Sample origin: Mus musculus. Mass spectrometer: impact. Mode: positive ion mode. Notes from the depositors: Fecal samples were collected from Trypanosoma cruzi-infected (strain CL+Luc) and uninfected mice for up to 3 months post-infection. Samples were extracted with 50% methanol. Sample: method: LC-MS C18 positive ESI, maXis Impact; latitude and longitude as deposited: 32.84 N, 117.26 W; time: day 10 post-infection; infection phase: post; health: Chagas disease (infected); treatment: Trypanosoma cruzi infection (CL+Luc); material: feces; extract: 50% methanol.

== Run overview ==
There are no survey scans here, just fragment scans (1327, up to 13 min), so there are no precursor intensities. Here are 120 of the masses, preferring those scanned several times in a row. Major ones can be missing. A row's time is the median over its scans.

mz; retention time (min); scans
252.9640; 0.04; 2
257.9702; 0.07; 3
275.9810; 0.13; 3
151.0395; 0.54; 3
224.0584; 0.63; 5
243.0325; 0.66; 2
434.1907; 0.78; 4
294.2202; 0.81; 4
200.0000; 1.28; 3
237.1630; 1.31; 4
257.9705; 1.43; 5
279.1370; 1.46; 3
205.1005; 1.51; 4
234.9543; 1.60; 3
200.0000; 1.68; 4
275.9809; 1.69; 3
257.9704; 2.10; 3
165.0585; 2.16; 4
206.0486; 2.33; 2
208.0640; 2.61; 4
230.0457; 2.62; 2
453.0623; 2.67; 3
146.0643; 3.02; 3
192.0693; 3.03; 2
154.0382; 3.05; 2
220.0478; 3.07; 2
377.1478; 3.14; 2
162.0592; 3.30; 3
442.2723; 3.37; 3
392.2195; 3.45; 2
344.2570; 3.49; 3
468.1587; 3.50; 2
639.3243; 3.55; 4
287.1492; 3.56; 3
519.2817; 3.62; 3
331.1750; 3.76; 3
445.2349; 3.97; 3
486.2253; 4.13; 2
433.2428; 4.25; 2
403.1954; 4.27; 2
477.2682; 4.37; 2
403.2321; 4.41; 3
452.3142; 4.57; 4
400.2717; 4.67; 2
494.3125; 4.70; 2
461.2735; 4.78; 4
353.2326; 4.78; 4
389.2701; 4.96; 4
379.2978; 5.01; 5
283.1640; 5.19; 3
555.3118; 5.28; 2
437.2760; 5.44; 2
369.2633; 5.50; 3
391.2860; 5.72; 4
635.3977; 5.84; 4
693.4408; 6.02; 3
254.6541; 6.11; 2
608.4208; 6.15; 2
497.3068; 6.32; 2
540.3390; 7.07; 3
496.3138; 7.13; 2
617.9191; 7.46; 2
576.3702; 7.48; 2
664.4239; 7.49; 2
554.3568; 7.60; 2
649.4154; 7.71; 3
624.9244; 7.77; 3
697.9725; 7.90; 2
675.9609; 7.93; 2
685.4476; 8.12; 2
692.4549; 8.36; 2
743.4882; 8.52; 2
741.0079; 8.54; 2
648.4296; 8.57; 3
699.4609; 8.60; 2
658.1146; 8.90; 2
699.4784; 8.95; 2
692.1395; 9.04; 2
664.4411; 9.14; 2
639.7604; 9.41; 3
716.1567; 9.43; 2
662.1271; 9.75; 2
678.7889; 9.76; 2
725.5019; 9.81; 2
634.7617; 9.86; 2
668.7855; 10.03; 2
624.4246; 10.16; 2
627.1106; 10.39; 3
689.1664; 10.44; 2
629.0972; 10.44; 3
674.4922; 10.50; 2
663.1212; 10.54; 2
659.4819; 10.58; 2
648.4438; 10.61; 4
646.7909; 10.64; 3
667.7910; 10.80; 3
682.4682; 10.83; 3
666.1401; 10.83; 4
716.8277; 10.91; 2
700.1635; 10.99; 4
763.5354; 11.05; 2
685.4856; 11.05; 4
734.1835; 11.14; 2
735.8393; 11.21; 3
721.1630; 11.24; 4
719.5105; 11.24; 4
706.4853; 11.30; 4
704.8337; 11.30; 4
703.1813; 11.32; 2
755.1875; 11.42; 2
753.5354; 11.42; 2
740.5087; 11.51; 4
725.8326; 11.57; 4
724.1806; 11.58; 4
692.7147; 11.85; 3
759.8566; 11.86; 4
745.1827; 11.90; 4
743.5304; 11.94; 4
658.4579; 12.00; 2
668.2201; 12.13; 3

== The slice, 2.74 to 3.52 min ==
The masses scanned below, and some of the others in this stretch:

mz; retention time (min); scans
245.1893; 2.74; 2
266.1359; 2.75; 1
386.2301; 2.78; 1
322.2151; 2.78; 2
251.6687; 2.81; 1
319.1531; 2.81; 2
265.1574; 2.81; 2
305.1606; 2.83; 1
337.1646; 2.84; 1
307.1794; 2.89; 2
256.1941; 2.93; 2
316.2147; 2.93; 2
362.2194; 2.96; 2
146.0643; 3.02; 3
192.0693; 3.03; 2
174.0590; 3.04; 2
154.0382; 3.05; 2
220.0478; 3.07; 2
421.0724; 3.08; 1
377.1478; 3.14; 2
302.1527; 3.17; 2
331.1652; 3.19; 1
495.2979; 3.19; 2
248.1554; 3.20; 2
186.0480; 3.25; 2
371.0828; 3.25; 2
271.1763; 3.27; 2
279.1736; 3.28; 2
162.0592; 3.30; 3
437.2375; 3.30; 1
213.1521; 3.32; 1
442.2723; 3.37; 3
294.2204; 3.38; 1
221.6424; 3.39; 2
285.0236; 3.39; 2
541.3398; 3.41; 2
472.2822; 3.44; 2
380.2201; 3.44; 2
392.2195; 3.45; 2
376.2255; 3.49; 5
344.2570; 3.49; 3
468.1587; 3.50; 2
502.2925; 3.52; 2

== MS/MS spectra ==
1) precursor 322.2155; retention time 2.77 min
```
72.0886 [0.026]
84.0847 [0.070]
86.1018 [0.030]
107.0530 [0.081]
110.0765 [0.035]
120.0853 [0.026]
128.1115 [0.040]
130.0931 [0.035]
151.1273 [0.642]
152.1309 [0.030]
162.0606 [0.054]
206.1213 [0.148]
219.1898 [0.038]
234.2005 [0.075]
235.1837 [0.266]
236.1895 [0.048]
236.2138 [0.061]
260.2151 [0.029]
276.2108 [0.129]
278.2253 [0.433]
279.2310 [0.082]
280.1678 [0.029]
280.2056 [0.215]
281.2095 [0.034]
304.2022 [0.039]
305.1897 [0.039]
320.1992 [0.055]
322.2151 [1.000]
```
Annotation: Losses from the precursor: C2H2O to 280.2056, CO2 to 278.2253, CH2O2 to 276.2108. Formula: undetermined. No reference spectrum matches.

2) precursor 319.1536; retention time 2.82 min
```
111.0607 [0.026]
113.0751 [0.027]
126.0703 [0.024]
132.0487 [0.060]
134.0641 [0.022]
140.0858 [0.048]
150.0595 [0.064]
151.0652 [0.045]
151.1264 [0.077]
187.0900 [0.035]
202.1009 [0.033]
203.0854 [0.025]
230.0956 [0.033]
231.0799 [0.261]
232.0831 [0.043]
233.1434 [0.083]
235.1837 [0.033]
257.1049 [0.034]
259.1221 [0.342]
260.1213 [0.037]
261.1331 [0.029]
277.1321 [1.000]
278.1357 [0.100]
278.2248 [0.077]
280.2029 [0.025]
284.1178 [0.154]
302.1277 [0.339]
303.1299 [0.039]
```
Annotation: Best ion formula, uncertain: C14H19N6O3+. Confidence 0.77.
Peaks:
- 231.0799 = C12H11N2O3+ (loss of C2H8N4)
- 259.1221 = C13H15N4O2+ (loss of CH4N2O)
- 277.1321 = C13H17N4O3+ (loss of CH2N2)
- 284.1178 = C14H14N5O2+ (loss of H2O + NH3)
- 302.1277 = C14H16N5O3+ (loss of NH3)

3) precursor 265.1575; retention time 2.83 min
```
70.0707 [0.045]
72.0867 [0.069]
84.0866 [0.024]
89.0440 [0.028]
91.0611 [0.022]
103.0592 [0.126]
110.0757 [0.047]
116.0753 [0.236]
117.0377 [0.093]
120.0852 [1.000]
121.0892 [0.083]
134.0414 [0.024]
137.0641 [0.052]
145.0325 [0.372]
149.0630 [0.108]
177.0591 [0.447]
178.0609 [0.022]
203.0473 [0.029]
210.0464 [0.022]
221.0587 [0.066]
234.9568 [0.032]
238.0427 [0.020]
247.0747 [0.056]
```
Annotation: C14H21N2O3+; most likely C14H20N2O3 as [M+H]+. No structure assigned. Much of the strong signal is not assigned to this ion.

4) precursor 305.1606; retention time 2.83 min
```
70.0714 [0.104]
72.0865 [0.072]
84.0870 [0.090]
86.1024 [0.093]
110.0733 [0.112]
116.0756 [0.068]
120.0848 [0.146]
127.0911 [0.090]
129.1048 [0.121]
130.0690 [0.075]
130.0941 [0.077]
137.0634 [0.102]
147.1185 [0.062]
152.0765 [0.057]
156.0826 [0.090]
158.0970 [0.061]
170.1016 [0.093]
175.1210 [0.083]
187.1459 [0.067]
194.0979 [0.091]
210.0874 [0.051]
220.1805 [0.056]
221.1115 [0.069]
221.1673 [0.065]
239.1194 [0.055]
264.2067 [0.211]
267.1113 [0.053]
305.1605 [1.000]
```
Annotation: Formula: undetermined. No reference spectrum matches.

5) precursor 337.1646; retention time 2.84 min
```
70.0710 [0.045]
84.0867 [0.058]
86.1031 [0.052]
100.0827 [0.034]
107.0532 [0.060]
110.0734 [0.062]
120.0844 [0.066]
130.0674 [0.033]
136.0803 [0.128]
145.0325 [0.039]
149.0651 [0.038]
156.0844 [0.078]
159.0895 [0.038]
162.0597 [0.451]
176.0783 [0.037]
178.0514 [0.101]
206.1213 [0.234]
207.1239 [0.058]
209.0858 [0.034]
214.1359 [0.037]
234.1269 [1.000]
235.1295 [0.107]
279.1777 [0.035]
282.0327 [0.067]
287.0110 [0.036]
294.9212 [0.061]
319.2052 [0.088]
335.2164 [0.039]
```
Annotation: Best ion formula, uncertain: C14H21N6O4+. This ion alone may not settle the call. Confidence 0.70.
Peaks:
- 178.0514 = C9H8NO3+
- 234.1269 = C12H16N3O2+

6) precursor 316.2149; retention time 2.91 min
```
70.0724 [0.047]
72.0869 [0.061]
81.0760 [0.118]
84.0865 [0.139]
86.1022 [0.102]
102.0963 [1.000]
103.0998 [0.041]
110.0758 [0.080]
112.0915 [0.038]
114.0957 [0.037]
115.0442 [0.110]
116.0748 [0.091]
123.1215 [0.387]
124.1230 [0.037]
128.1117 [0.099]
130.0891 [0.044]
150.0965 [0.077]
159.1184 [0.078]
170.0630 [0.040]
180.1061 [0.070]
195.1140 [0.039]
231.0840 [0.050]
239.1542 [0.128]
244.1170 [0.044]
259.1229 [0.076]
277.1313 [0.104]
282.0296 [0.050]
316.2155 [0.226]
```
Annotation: Best ion formula, uncertain: C16H30NO5+. A better scan would help confirm this. Much of the strong signal is not assigned to this ion.

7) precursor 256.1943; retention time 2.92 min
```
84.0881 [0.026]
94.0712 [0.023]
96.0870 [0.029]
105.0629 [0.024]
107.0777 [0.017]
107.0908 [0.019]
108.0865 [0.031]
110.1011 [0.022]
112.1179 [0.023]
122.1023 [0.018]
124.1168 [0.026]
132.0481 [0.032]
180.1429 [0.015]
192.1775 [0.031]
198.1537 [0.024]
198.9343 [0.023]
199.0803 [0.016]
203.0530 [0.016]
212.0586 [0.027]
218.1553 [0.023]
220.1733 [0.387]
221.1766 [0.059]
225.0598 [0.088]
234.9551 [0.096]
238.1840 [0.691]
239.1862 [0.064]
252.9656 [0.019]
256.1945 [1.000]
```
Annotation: Best ion formula, uncertain: C14H26NO3+. A better scan would help confirm this.

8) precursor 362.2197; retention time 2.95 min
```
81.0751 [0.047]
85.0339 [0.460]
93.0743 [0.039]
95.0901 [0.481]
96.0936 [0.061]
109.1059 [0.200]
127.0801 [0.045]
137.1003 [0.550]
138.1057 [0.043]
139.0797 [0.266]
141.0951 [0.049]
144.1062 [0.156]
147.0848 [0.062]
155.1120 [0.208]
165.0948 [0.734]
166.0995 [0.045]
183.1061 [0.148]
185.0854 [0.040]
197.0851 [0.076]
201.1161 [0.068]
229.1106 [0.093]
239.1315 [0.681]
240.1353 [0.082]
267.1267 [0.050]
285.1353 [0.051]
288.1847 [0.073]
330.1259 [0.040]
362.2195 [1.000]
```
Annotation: Best ion formula, uncertain: C17H32NO7+. Much of the strong signal is not assigned to this ion.

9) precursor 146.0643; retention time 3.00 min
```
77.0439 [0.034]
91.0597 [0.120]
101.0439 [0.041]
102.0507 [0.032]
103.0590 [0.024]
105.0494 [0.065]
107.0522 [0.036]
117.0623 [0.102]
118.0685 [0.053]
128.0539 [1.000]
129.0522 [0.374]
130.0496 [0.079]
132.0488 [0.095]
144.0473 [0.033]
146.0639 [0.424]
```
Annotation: C6H12NOS+; most likely C6H11NOS as [M+H]+. No structure assigned. A better scan would help confirm this. Confidence 0.78.
Peaks:
- 101.0439 = C5H9S+ (loss of CH3NO)
- 118.0685 = C5H12NS+ (loss of CO)
- 128.0539 = C6H10NS+ (loss of H2O)
- 132.0488 = C5H10NOS+ (loss of CH2)
- 146.0639 = C6H12NOS+ precursor

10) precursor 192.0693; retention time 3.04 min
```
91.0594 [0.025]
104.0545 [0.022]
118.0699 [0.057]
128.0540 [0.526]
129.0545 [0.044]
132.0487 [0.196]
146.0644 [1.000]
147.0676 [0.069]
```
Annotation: Tentatively N-acetyl-dl-methionine, CSCCC(NC(C)=O)C(=O)O (C7H13NO3S, [M+H]+). Confidence 0.52. Likely class: Carboxylic acids and derivatives.
Candidates for C7H13NO3S [M+H]+, with the chance of each:
- 52% N-acetyl-dl-methionine, CSCCC(NC(C)=O)C(=O)O
- 5% CC(=O)CNC(CCS)C(=O)O
- 43% other
Peaks:
- 118.0699 = C5H12NS+ (loss of C2H2O3)
- 128.0540 = C6H10NS+ (loss of CH2O2 + H2O)
- 132.0487 = C5H10NOS+ (loss of C2H4O2)
- 146.0644 = C6H12NOS+ (loss of CH2O2)

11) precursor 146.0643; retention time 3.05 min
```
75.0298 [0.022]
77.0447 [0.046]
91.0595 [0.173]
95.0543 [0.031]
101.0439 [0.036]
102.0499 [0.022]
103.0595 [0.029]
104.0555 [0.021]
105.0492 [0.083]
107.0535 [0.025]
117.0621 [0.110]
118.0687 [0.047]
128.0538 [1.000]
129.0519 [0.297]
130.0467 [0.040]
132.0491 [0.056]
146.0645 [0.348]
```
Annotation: Best ion formula, uncertain: C6H12NOS+. A better scan would help confirm this. Confidence 0.82.
Peaks:
- 91.0595 = C4H11S+ (loss of C2HNO)
- 118.0687 = C5H12NS+ (loss of CO)
- 128.0538 = C6H10NS+ (loss of H2O)
- 132.0491 = C5H10NOS+ (loss of CH2)
- 146.0645 = C6H12NOS+ precursor

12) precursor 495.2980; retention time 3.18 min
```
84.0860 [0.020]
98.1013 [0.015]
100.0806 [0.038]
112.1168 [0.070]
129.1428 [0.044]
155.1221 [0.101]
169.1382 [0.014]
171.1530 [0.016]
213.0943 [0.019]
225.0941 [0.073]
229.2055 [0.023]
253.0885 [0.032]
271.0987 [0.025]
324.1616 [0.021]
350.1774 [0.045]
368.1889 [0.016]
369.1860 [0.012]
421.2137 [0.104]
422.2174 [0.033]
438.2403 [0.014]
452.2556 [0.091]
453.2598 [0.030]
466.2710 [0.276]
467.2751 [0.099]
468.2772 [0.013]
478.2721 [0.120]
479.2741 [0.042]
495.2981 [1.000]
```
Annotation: C28H39N4O4+; most likely C28H38N4O4 as [M+H]+. No structure assigned. Confidence 0.77. Likely class: Macrolactams.
Candidates for C28H38N4O4 [M+H]+, with the chance of each:
- 17% O=C1CC2NCCCNCCCCN(CCCN1)C(=O)CCc1ccc(O)c(c1)Oc1ccc2cc1 (in silico)
- 83% other
Peaks:
- 213.0943 = C14H13O2+
- 225.0941 = C15H13O2+
- 253.0885 = C16H13O3+
- 324.1616 = C20H22NO3+
- 350.1774 = C22H24NO3+
- 368.1889 = C22H26NO4+
- 421.2137 = C25H29N2O4+ (loss of C3H10N2)
- 438.2403 = C25H32N3O4+ (loss of C3H7N)
- 452.2556 = C26H34N3O4+ (loss of C2H5N)
- 466.2710 = C27H36N3O4+ (loss of CH3N)
- 478.2721 = C28H36N3O4+ (loss of NH3)
- 495.2981 = C28H39N4O4+ precursor

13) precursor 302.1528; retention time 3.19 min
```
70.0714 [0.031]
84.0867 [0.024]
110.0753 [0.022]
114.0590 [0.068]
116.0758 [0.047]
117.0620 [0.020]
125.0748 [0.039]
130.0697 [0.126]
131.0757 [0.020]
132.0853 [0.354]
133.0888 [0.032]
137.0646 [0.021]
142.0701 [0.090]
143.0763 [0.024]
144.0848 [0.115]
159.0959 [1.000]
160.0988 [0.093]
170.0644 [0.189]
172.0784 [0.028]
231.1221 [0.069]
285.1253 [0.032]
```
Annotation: Best ion formula, uncertain: C16H20N3O3+. A better scan would help confirm this. Much of the strong signal is not assigned to this ion.

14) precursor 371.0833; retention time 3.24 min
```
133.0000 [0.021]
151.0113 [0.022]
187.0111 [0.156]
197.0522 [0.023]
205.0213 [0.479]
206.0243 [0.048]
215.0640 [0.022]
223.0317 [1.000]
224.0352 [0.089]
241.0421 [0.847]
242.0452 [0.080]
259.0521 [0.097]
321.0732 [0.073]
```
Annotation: Likely metal adduct ion. A better scan would help confirm this. Confidence 0.68.

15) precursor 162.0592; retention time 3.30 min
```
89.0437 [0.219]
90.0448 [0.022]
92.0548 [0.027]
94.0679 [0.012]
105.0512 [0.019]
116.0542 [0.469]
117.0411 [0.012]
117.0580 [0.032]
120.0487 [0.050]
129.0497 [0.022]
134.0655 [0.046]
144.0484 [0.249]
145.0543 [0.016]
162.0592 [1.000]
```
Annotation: Best ion formula, uncertain: C6H12NO2S+. A better scan would help confirm this. Confidence 0.87.
Peaks:
- 89.0437 = C4H9S+ (loss of C2H3NO2)
- 92.0548 = C3H10NS+ (loss of C3H2O2)
- 116.0542 = C5H10NS+ (loss of CH2O2)
- 120.0487 = C4H10NOS+ (loss of C2H2O)
- 134.0655 = C5H12NOS+ (loss of CO)
- 144.0484 = C6H10NOS+ (loss of H2O)
- 162.0592 = C6H12NO2S+ precursor

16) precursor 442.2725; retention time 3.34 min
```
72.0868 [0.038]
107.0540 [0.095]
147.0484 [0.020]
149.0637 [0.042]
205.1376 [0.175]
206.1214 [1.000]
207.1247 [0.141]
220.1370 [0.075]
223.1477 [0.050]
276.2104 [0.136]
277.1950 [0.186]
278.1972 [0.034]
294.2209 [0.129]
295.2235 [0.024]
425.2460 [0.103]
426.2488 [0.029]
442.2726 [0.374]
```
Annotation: Best ion formula, uncertain: C25H36N3O4+. A better scan would help confirm this. Much of the strong signal is not assigned to this ion.

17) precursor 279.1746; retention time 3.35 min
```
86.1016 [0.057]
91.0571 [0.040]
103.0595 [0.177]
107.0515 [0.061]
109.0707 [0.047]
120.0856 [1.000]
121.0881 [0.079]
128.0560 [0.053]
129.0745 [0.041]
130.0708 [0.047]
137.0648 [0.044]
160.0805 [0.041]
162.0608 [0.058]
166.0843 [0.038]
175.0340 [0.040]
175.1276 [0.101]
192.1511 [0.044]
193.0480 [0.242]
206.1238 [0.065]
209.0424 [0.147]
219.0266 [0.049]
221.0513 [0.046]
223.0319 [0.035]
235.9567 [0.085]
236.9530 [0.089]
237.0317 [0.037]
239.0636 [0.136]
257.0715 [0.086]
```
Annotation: Best ion formula, uncertain: C15H23N2O3+. A better scan would help confirm this. Much of the strong signal is not assigned to this ion.

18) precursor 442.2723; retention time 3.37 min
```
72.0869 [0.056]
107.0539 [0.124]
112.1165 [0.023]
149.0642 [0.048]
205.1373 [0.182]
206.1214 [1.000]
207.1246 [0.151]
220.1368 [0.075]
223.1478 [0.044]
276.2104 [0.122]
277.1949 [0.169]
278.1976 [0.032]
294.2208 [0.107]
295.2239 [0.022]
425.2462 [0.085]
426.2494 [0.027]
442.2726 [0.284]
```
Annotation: Best ion formula, uncertain: C25H36N3O4+. A better scan would help confirm this. Much of the strong signal is not assigned to this ion.

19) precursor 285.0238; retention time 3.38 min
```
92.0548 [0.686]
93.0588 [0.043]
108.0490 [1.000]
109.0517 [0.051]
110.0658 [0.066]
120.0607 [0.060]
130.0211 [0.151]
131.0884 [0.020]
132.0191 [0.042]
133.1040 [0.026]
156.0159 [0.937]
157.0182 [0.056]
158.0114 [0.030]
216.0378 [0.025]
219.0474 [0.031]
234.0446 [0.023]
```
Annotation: Likely Sulfachloropyridazine, Nc1ccc(S(=O)(=O)Nc2ccc(Cl)nn2)cc1 (C10H9ClN4O2S, [M+H]+). Much of the strong signal is not assigned to this ion.

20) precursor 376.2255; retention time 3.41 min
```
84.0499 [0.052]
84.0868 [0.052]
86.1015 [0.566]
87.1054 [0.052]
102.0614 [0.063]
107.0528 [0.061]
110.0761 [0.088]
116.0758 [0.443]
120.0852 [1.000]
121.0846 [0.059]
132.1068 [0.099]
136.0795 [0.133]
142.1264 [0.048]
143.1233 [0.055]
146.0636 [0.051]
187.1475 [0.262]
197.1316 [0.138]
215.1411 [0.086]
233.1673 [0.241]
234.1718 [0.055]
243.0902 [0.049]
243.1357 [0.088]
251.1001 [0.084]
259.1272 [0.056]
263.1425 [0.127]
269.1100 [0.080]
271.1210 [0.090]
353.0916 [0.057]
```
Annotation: Composition C20H30N3O4+; not identified further. Much of the strong signal is not assigned to this ion.

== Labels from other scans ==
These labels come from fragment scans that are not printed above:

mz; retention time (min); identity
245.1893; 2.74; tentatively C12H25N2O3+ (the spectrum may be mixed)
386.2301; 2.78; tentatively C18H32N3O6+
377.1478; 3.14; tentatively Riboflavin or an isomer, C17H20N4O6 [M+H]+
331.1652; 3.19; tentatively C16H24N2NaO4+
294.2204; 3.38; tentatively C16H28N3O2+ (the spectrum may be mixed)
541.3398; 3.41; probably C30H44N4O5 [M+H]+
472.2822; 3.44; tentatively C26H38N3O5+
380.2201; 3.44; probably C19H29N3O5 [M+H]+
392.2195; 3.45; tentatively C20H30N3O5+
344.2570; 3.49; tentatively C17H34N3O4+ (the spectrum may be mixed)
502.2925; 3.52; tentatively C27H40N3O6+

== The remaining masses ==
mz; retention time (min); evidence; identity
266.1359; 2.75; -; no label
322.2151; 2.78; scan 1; no label
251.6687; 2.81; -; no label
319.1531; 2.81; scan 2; tentatively C14H19N6O3+
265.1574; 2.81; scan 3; probably C14H20N2O3 [M+H]+ (the spectrum may be mixed)
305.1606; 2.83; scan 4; no label
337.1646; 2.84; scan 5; tentatively C14H21N6O4+
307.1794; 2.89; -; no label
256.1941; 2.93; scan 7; tentatively C14H26NO3+
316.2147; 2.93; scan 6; tentatively C16H30NO5+ (the spectrum may be mixed)
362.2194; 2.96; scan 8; tentatively C17H32NO7+ (the spectrum may be mixed)
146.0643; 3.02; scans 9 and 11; probably C6H11NOS [M+H]+
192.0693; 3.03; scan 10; tentatively N-acetyl-dl-methionine, C7H13NO3S [M+H]+
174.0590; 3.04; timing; probably [M+H-H2O]+ of the molecule that gives 192.0693 (tentatively N-acetyl-dl-methionine)
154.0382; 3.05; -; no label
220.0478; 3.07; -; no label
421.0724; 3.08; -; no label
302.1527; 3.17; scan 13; tentatively C16H20N3O3+ (the spectrum may be mixed)
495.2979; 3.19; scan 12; probably C28H38N4O4 [M+H]+
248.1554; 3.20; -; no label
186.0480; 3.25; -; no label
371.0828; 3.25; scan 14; probably a metal adduct ion
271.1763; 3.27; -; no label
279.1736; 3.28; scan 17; tentatively C15H23N2O3+ (the spectrum may be mixed)
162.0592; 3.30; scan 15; tentatively C6H12NO2S+
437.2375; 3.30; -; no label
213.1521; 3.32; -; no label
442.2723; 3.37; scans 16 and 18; tentatively C25H36N3O4+ (the spectrum may be mixed)
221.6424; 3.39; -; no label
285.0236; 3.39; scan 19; likely Sulfachloropyridazine, C10H9ClN4O2S [M+H]+ (the spectrum may be mixed), often an added standard
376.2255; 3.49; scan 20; probably C20H30N3O4+ (the spectrum may be mixed)
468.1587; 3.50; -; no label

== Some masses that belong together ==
- At 3.03 min, 2 masses probably come from one molecule, tentatively N-acetyl-dl-methionine (C7H13NO3S): 192.0693 [M+H]+ and 174.0590 [M+H-H2O]+.